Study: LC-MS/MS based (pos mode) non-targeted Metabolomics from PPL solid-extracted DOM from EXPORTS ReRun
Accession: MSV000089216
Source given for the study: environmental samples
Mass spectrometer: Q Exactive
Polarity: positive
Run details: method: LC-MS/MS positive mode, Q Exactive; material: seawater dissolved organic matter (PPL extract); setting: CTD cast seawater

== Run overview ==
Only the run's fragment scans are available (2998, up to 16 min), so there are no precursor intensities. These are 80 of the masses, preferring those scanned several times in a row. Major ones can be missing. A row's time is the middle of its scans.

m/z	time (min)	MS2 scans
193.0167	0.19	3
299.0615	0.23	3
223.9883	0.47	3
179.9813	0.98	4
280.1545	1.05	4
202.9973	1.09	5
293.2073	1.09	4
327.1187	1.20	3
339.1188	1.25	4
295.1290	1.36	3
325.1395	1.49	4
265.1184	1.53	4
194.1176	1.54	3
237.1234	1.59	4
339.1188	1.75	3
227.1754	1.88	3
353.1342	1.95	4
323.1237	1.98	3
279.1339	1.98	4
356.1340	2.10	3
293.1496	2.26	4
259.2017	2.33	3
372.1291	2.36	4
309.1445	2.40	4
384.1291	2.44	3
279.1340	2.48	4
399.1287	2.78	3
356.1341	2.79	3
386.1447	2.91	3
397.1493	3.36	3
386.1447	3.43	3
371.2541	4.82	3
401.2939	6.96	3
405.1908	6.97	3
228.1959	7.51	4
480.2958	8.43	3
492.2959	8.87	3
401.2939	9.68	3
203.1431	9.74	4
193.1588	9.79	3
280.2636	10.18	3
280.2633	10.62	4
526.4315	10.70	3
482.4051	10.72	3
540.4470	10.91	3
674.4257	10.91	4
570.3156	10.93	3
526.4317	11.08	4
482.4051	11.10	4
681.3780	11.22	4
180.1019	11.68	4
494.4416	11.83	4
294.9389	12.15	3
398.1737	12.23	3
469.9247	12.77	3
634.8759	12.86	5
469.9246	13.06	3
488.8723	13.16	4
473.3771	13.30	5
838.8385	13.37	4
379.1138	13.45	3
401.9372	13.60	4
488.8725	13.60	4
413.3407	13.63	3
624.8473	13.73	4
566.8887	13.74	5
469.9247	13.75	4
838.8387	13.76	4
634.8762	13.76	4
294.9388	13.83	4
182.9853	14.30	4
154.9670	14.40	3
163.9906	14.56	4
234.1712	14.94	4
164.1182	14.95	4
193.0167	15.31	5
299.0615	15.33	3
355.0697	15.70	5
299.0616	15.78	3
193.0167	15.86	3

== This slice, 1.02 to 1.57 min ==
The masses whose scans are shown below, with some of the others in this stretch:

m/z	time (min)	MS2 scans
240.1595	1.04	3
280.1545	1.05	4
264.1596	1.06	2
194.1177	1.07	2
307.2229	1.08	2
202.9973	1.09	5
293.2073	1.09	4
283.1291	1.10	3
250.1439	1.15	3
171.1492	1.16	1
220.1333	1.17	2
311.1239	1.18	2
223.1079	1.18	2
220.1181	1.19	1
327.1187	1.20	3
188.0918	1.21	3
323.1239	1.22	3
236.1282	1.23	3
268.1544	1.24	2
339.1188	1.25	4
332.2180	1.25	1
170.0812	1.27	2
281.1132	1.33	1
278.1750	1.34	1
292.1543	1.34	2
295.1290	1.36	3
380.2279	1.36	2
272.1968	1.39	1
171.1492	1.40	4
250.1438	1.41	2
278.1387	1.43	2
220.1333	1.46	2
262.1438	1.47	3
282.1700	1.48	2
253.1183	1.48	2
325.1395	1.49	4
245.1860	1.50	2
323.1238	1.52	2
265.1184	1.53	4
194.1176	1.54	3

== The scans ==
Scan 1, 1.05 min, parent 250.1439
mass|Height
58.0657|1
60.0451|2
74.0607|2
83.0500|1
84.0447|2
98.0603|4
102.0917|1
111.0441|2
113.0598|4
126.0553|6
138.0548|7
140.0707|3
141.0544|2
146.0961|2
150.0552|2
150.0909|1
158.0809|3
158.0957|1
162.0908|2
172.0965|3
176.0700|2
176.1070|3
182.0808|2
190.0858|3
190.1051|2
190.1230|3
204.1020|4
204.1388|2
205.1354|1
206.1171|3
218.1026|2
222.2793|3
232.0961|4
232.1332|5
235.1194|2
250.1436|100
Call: The ion is C14H20NO3+. Estimated probability 0.95.
Peak assignments:
- m/z 250.1436 C14H20NO3+ precursor
- m/z 232.1332 C14H18NO2+
- m/z 204.1388 C13H18NO+
- m/z 204.1020 C12H14NO2+
- m/z 190.1230 C12H16NO+
- m/z 182.0808 C9H12NO3+
- m/z 176.1070 C11H14NO+
- m/z 172.0965 C8H14NO3+
- m/z 158.0809 C7H12NO3+
- m/z 150.0909 C9H12NO+
- m/z 150.0552 C8H8NO2+
- m/z 146.0961 C10H12N+
- m/z 141.0544 C7H9O3+
- m/z 140.0707 C7H10NO2+
- m/z 138.0548 C7H8NO2+
- m/z 126.0553 C6H8NO2+
- m/z 113.0598 C6H9O2+
- m/z 111.0441 C6H7O2+
- m/z 102.0917 C5H12NO+
- m/z 98.0603 C5H8NO+
- m/z 84.0447 C4H6NO+
- m/z 83.0500 C5H7O+
- m/z 74.0607 C3H8NO+
- m/z 60.0451 C2H6NO+
- m/z 58.0657 C3H8N+

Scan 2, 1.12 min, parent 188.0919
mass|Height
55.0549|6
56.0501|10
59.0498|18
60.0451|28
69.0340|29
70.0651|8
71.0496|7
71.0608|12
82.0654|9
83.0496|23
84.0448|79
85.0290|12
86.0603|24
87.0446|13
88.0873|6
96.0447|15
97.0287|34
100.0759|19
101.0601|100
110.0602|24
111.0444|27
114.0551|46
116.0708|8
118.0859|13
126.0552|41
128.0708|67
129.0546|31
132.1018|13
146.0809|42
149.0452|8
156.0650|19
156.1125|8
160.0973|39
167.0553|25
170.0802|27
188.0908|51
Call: The ion is C8H14NO4+. Estimated probability 1.00.
Peak assignments:
- m/z 188.0908 C8H14NO4+ precursor
- m/z 160.0973 C7H14NO3+
- m/z 156.0650 C7H10NO3+
- m/z 146.0809 C6H12NO3+
- m/z 132.1018 C6H14NO2+
- m/z 129.0546 C6H9O3+
- m/z 128.0708 C6H10NO2+
- m/z 126.0552 C6H8NO2+
- m/z 118.0859 C5H12NO2+
- m/z 116.0708 C5H10NO2+
- m/z 114.0551 C5H8NO2+
- m/z 111.0444 C6H7O2+
- m/z 110.0602 C6H8NO+
- m/z 101.0601 C5H9O2+
- m/z 100.0759 C5H10NO+
- m/z 97.0287 C5H5O2+
- m/z 96.0447 C5H6NO+
- m/z 87.0446 C4H7O2+
- m/z 86.0603 C4H8NO+
- m/z 85.0290 C4H5O2+
- m/z 84.0448 C4H6NO+
- m/z 83.0496 C5H7O+
- m/z 82.0654 C5H8N+
- m/z 71.0496 C4H7O+
- m/z 70.0651 C4H8N+
- m/z 69.0340 C4H5O+
- m/z 60.0451 C2H6NO+
- m/z 59.0498 C3H7O+
- m/z 56.0501 C3H6N+
- m/z 55.0549 C4H7+

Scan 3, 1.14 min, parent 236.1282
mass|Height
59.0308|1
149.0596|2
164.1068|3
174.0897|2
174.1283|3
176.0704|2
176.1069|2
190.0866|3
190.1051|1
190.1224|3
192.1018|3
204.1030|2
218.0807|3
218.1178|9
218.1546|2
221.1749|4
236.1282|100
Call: The ion is C13H18NO3+. Estimated probability 0.94.
Peak assignments:
- m/z 236.1282 C13H18NO3+ precursor
- m/z 218.1178 C13H16NO2+
- m/z 204.1030 C12H14NO2+
- m/z 192.1018 C11H14NO2+
- m/z 190.1224 C12H16NO+
- m/z 190.0866 C11H12NO2+
- m/z 176.1069 C11H14NO+
- m/z 176.0704 C10H10NO2+
- m/z 174.1283 C12H16N+
- m/z 164.1068 C10H14NO+
- m/z 149.0596 C9H9O2+

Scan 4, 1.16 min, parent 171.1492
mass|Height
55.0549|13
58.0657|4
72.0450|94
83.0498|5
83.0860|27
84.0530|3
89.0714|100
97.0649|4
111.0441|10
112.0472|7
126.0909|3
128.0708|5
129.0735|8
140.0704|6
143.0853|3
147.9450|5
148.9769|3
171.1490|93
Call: C9H19N2O+; most likely C9H18N2O as [M+H]+. No structure assigned. Estimated probability 0.94.
Peak assignments:
- m/z 171.1490 C9H19N2O+ precursor
- m/z 97.0649 C6H9O+
- m/z 89.0714 C3H9N2O+
- m/z 83.0860 C6H11+
- m/z 83.0498 C5H7O+
- m/z 72.0450 C3H6NO+
- m/z 58.0657 C3H8N+
- m/z 55.0549 C4H7+
Structure candidates for C9H18N2O [M+H]+, most likely first:
- 3-Cyclohexyl-1,1-dimethylurea, CN(C)C(=O)NC1CCCCC1 0.43
- other 0.57

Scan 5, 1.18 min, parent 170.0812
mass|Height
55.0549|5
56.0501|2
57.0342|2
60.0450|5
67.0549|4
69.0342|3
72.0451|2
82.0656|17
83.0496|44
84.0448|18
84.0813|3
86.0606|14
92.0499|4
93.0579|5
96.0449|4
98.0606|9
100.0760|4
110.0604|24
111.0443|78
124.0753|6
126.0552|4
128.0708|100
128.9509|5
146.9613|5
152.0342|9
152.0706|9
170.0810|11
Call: The ion is C8H12NO3+. May be an in-source fragment. Estimated probability 1.00.
Peak assignments:
- m/z 170.0810 C8H12NO3+ precursor
- m/z 152.0706 C8H10NO2+
- m/z 128.0708 C6H10NO2+
- m/z 124.0753 C7H10NO+
- m/z 111.0443 C6H7O2+
- m/z 110.0604 C6H8NO+
- m/z 100.0760 C5H10NO+
- m/z 98.0606 C5H8NO+
- m/z 92.0499 C6H6N+
- m/z 86.0606 C4H8NO+
- m/z 84.0448 C4H6NO+
- m/z 83.0496 C5H7O+
- m/z 82.0656 C5H8N+
- m/z 60.0450 C2H6NO+
- m/z 55.0549 C4H7+

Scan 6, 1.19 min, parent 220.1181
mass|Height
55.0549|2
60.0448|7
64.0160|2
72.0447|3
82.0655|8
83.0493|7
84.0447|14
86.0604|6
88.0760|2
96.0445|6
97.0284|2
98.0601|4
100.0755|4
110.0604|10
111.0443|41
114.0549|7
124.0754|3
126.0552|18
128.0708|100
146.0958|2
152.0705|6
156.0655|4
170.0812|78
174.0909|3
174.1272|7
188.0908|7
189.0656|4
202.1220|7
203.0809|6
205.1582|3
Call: C9H18NO5+; most likely C9H17NO5 as [M+H]+. No structure assigned. Estimated probability 0.96. Class: Organooxygen compounds.
Peak assignments:
- m/z 170.0812 C8H12NO3+
- m/z 152.0705 C8H10NO2+
- m/z 128.0708 C6H10NO2+
- m/z 126.0552 C6H8NO2+
- m/z 114.0549 C5H8NO2+
- m/z 111.0443 C6H7O2+
- m/z 110.0604 C6H8NO+
- m/z 98.0601 C5H8NO+
- m/z 96.0445 C5H6NO+
- m/z 86.0604 C4H8NO+
- m/z 84.0447 C4H6NO+
- m/z 83.0493 C5H7O+
- m/z 82.0655 C5H8N+
- m/z 60.0448 C2H6NO+

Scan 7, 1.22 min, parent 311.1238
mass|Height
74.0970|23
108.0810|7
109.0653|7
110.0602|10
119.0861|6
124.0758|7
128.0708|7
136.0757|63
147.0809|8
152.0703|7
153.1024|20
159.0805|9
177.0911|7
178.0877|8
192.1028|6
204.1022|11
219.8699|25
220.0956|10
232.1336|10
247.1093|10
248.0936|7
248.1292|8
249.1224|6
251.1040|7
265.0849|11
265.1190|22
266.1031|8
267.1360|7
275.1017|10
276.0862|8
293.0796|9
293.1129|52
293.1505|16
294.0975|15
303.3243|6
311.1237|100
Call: The ion is C14H19N2O6+. Estimated probability 1.00.
Peak assignments:
- m/z 311.1237 C14H19N2O6+ precursor
- m/z 294.0975 C14H16NO6+
- m/z 266.1031 C13H16NO5+
- m/z 265.1190 C13H17N2O4+
- m/z 251.1040 C12H15N2O4+
- m/z 247.1093 C13H15N2O3+
- m/z 204.1022 C12H14NO2+
- m/z 192.1028 C11H14NO2+
- m/z 178.0877 C10H12NO2+
- m/z 177.0911 C11H13O2+
- m/z 159.0805 C11H11O+
- m/z 153.1024 C8H13N2O+
- m/z 152.0703 C8H10NO2+
- m/z 147.0809 C10H11O+
- m/z 136.0757 C8H10NO+
- m/z 128.0708 C6H10NO2+
- m/z 124.0758 C7H10NO+
- m/z 119.0861 C9H11+
- m/z 110.0602 C6H8NO+
- m/z 109.0653 C7H9O+
- m/z 108.0810 C7H10N+
- m/z 74.0970 C4H12N+

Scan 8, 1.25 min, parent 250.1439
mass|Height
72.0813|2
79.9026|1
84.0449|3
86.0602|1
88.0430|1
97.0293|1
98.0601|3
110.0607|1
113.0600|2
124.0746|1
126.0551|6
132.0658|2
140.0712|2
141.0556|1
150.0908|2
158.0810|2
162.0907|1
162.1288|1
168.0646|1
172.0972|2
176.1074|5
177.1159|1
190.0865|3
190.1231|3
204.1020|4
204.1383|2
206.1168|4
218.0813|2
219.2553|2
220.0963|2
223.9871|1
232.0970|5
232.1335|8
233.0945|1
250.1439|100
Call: The ion is C14H20NO3+. Estimated probability 0.96.
Peak assignments:
- m/z 250.1439 C14H20NO3+ precursor
- m/z 232.1335 C14H18NO2+
- m/z 204.1383 C13H18NO+
- m/z 204.1020 C12H14NO2+
- m/z 190.1231 C12H16NO+
- m/z 190.0865 C11H12NO2+
- m/z 177.1159 C11H15NO+•
- m/z 176.1074 C11H14NO+
- m/z 172.0972 C8H14NO3+
- m/z 162.1288 C11H16N+
- m/z 158.0810 C7H12NO3+
- m/z 141.0556 C7H9O3+
- m/z 140.0712 C7H10NO2+
- m/z 132.0658 C5H10NO3+
- m/z 126.0551 C6H8NO2+
- m/z 113.0600 C6H9O2+
- m/z 110.0607 C6H8NO+
- m/z 98.0601 C5H8NO+
- m/z 97.0293 C5H5O2+
- m/z 86.0602 C4H8NO+
- m/z 84.0449 C4H6NO+
- m/z 72.0813 C4H10N+

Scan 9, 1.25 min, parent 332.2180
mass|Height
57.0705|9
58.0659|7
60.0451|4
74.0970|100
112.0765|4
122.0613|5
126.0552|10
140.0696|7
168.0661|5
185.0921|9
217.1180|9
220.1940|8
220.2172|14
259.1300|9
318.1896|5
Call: Formula candidates: C15H30N3O5+, score 0.42. Fragments with one fitting formula: 126.0552 C6H8NO2+, 74.0970 C4H12N+, 57.0705 C4H9+.

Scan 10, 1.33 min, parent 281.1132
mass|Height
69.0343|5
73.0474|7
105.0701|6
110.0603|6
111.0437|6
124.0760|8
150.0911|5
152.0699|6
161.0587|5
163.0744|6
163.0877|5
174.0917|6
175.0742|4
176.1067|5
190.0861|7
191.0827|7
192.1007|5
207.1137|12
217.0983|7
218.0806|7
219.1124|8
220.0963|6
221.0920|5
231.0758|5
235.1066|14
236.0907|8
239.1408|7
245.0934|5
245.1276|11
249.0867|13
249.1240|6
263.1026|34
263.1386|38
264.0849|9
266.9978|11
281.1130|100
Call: The ion is C13H17N2O5+. This scan alone may not settle the call.

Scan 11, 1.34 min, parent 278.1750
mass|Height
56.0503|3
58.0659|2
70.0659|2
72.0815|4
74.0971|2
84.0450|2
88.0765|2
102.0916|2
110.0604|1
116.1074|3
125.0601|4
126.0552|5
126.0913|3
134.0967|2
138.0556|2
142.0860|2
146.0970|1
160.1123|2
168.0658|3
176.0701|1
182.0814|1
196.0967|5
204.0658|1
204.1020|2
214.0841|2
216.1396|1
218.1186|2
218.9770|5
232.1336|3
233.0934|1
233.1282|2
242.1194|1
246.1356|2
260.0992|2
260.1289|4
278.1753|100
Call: C16H24NO3+; most likely C16H23NO3 as [M+H]+. No structure assigned. Estimated probability 0.71.
Peak assignments:
- m/z 278.1753 C16H24NO3+ precursor
- m/z 232.1336 C14H18NO2+
- m/z 218.1186 C13H16NO2+
- m/z 216.1396 C14H18NO+
- m/z 204.1020 C12H14NO2+
- m/z 196.0967 C10H14NO3+
- m/z 182.0814 C9H12NO3+
- m/z 168.0658 C8H10NO3+
- m/z 160.1123 C11H14N+
- m/z 146.0970 C10H12N+
- m/z 142.0860 C7H12NO2+
- m/z 138.0556 C7H8NO2+
- m/z 134.0967 C9H12N+
- m/z 126.0913 C7H12NO+
- m/z 126.0552 C6H8NO2+
- m/z 125.0601 C7H9O2+
- m/z 116.1074 C6H14NO+
- m/z 110.0604 C6H8NO+
- m/z 102.0916 C5H12NO+
- m/z 88.0765 C4H10NO+
- m/z 84.0450 C4H6NO+
- m/z 74.0971 C4H12N+
- m/z 72.0815 C4H10N+
- m/z 70.0659 C4H8N+
- m/z 58.0659 C3H8N+
- m/z 56.0503 C3H6N+

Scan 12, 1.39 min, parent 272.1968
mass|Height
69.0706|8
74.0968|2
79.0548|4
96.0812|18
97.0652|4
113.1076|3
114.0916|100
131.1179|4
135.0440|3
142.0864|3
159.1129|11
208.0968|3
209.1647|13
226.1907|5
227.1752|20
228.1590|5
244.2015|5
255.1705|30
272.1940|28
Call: C13H26N3O3+; most likely C13H25N3O3 as [M+H]+. No structure assigned. Estimated probability 0.74.
Peak assignments:
- m/z 255.1705 C13H23N2O3+
- m/z 227.1752 C12H23N2O2+
- m/z 209.1647 C12H21N2O+
- m/z 159.1129 C7H15N2O2+
- m/z 131.1179 C6H15N2O+
- m/z 114.0916 C6H12NO+
- m/z 96.0812 C6H10N+
- m/z 79.0548 C6H7+
- m/z 69.0706 C5H9+
Structure candidates for C13H25N3O3 [M+H]+, most likely first:
- NC(=O)CCCCCNC(=O)CCCCCNC=O (in silico) 0.12
- other 0.88

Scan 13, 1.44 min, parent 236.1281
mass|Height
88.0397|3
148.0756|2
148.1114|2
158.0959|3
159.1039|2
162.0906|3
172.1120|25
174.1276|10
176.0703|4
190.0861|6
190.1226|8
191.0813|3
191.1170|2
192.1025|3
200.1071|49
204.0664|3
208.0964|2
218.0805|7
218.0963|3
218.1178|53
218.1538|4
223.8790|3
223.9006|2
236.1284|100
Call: C13H18NO3+; most likely C13H17NO3 as [M+H]+. No structure assigned. Estimated probability 0.92.
Peak assignments:
- m/z 236.1284 C13H18NO3+ precursor
- m/z 218.1178 C13H16NO2+
- m/z 200.1071 C13H14NO+
- m/z 192.1025 C11H14NO2+
- m/z 190.1226 C12H16NO+
- m/z 190.0861 C11H12NO2+
- m/z 176.0703 C10H10NO2+
- m/z 174.1276 C12H16N+
- m/z 172.1120 C12H14N+
- m/z 148.0756 C9H10NO+
- m/z 88.0397 C3H6NO2+
Structure candidates for C13H17NO3 [M+H]+, most likely first:
- Virosine B, O=C1C=C2CC3C(O)CC2(O1)C1CCCCN31 0.08
- O=C1C=C2CC(O)C3CC2(O1)C1CCCCN31 0.04
- other 0.88

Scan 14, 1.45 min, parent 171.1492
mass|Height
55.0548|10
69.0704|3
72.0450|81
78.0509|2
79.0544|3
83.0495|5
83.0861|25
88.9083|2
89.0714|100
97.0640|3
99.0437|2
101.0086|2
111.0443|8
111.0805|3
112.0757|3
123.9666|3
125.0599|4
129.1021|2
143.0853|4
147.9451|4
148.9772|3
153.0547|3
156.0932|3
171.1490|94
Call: C9H19N2O+; most likely C9H18N2O as [M+H]+. No structure assigned. Estimated probability 0.88.
Peak assignments:
- m/z 171.1490 C9H19N2O+ precursor
- m/z 89.0714 C3H9N2O+
- m/z 83.0861 C6H11+
- m/z 83.0495 C5H7O+
- m/z 72.0450 C3H6NO+
- m/z 55.0548 C4H7+
Structure candidates for C9H18N2O [M+H]+, most likely first:
- 3-Cyclohexyl-1,1-dimethylurea, CN(C)C(=O)NC1CCCCC1 0.14
- other 0.86

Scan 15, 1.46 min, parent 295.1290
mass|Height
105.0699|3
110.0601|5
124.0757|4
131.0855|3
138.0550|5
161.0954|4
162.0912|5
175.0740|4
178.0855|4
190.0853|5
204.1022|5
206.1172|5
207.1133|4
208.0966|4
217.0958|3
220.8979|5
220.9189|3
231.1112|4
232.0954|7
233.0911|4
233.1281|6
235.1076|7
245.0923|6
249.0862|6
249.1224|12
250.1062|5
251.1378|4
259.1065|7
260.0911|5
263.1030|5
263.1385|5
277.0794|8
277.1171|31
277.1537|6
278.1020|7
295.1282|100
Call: Best ion formula, uncertain: C14H19N2O5+.

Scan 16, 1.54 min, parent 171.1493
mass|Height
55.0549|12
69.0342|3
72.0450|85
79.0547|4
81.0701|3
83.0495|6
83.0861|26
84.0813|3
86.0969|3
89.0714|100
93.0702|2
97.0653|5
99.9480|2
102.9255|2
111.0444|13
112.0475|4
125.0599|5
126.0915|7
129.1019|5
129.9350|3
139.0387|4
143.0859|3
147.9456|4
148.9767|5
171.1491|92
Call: C9H19N2O+; most likely C9H18N2O as [M+H]+. No structure assigned. Estimated probability 0.88.
Peak assignments:
- m/z 171.1491 C9H19N2O+ precursor
- m/z 129.1019 C6H13N2O+
- m/z 126.0915 C7H12NO+
- m/z 97.0653 C6H9O+
- m/z 89.0714 C3H9N2O+
- m/z 83.0861 C6H11+
- m/z 83.0495 C5H7O+
- m/z 72.0450 C3H6NO+
- m/z 55.0549 C4H7+
Structure candidates for C9H18N2O [M+H]+, most likely first:
- 3-Cyclohexyl-1,1-dimethylurea, CN(C)C(=O)NC1CCCCC1 0.14
- other 0.86

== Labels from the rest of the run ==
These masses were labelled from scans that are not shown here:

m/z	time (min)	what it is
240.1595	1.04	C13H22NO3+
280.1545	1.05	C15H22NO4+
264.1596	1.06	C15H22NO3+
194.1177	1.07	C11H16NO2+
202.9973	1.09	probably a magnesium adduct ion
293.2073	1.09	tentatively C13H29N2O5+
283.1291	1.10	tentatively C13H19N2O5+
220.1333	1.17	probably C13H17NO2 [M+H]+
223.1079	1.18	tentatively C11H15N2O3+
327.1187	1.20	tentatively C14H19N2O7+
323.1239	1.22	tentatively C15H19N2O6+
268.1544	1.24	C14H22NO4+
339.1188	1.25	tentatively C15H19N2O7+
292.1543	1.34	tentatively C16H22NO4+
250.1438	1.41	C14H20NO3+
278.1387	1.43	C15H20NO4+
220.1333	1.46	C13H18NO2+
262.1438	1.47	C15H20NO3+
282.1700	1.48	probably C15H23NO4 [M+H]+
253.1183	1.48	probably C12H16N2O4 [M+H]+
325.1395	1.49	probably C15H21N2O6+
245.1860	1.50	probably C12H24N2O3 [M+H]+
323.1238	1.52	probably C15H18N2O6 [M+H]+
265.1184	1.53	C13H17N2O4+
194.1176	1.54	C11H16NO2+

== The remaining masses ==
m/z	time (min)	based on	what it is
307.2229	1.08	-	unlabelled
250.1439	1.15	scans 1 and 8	C14H20NO3+
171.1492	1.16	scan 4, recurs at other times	probably C9H18N2O [M+H]+ (perhaps background, or a peak's tail)
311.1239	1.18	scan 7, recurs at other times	C14H19N2O6+ (perhaps background, or a peak's tail)
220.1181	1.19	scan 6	probably C9H17NO5 [M+H]+
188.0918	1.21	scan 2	C8H14NO4+
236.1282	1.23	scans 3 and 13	probably C13H17NO3 [M+H]+
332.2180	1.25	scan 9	unlabelled
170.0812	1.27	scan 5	C8H12NO3+
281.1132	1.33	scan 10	probably C13H17N2O5+
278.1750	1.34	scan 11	probably C16H23NO3 [M+H]+
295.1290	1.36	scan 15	tentatively C14H19N2O5+
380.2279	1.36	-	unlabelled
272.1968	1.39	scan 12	probably C13H25N3O3 [M+H]+
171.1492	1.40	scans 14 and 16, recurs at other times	probably C9H18N2O [M+H]+ (perhaps background, or a peak's tail)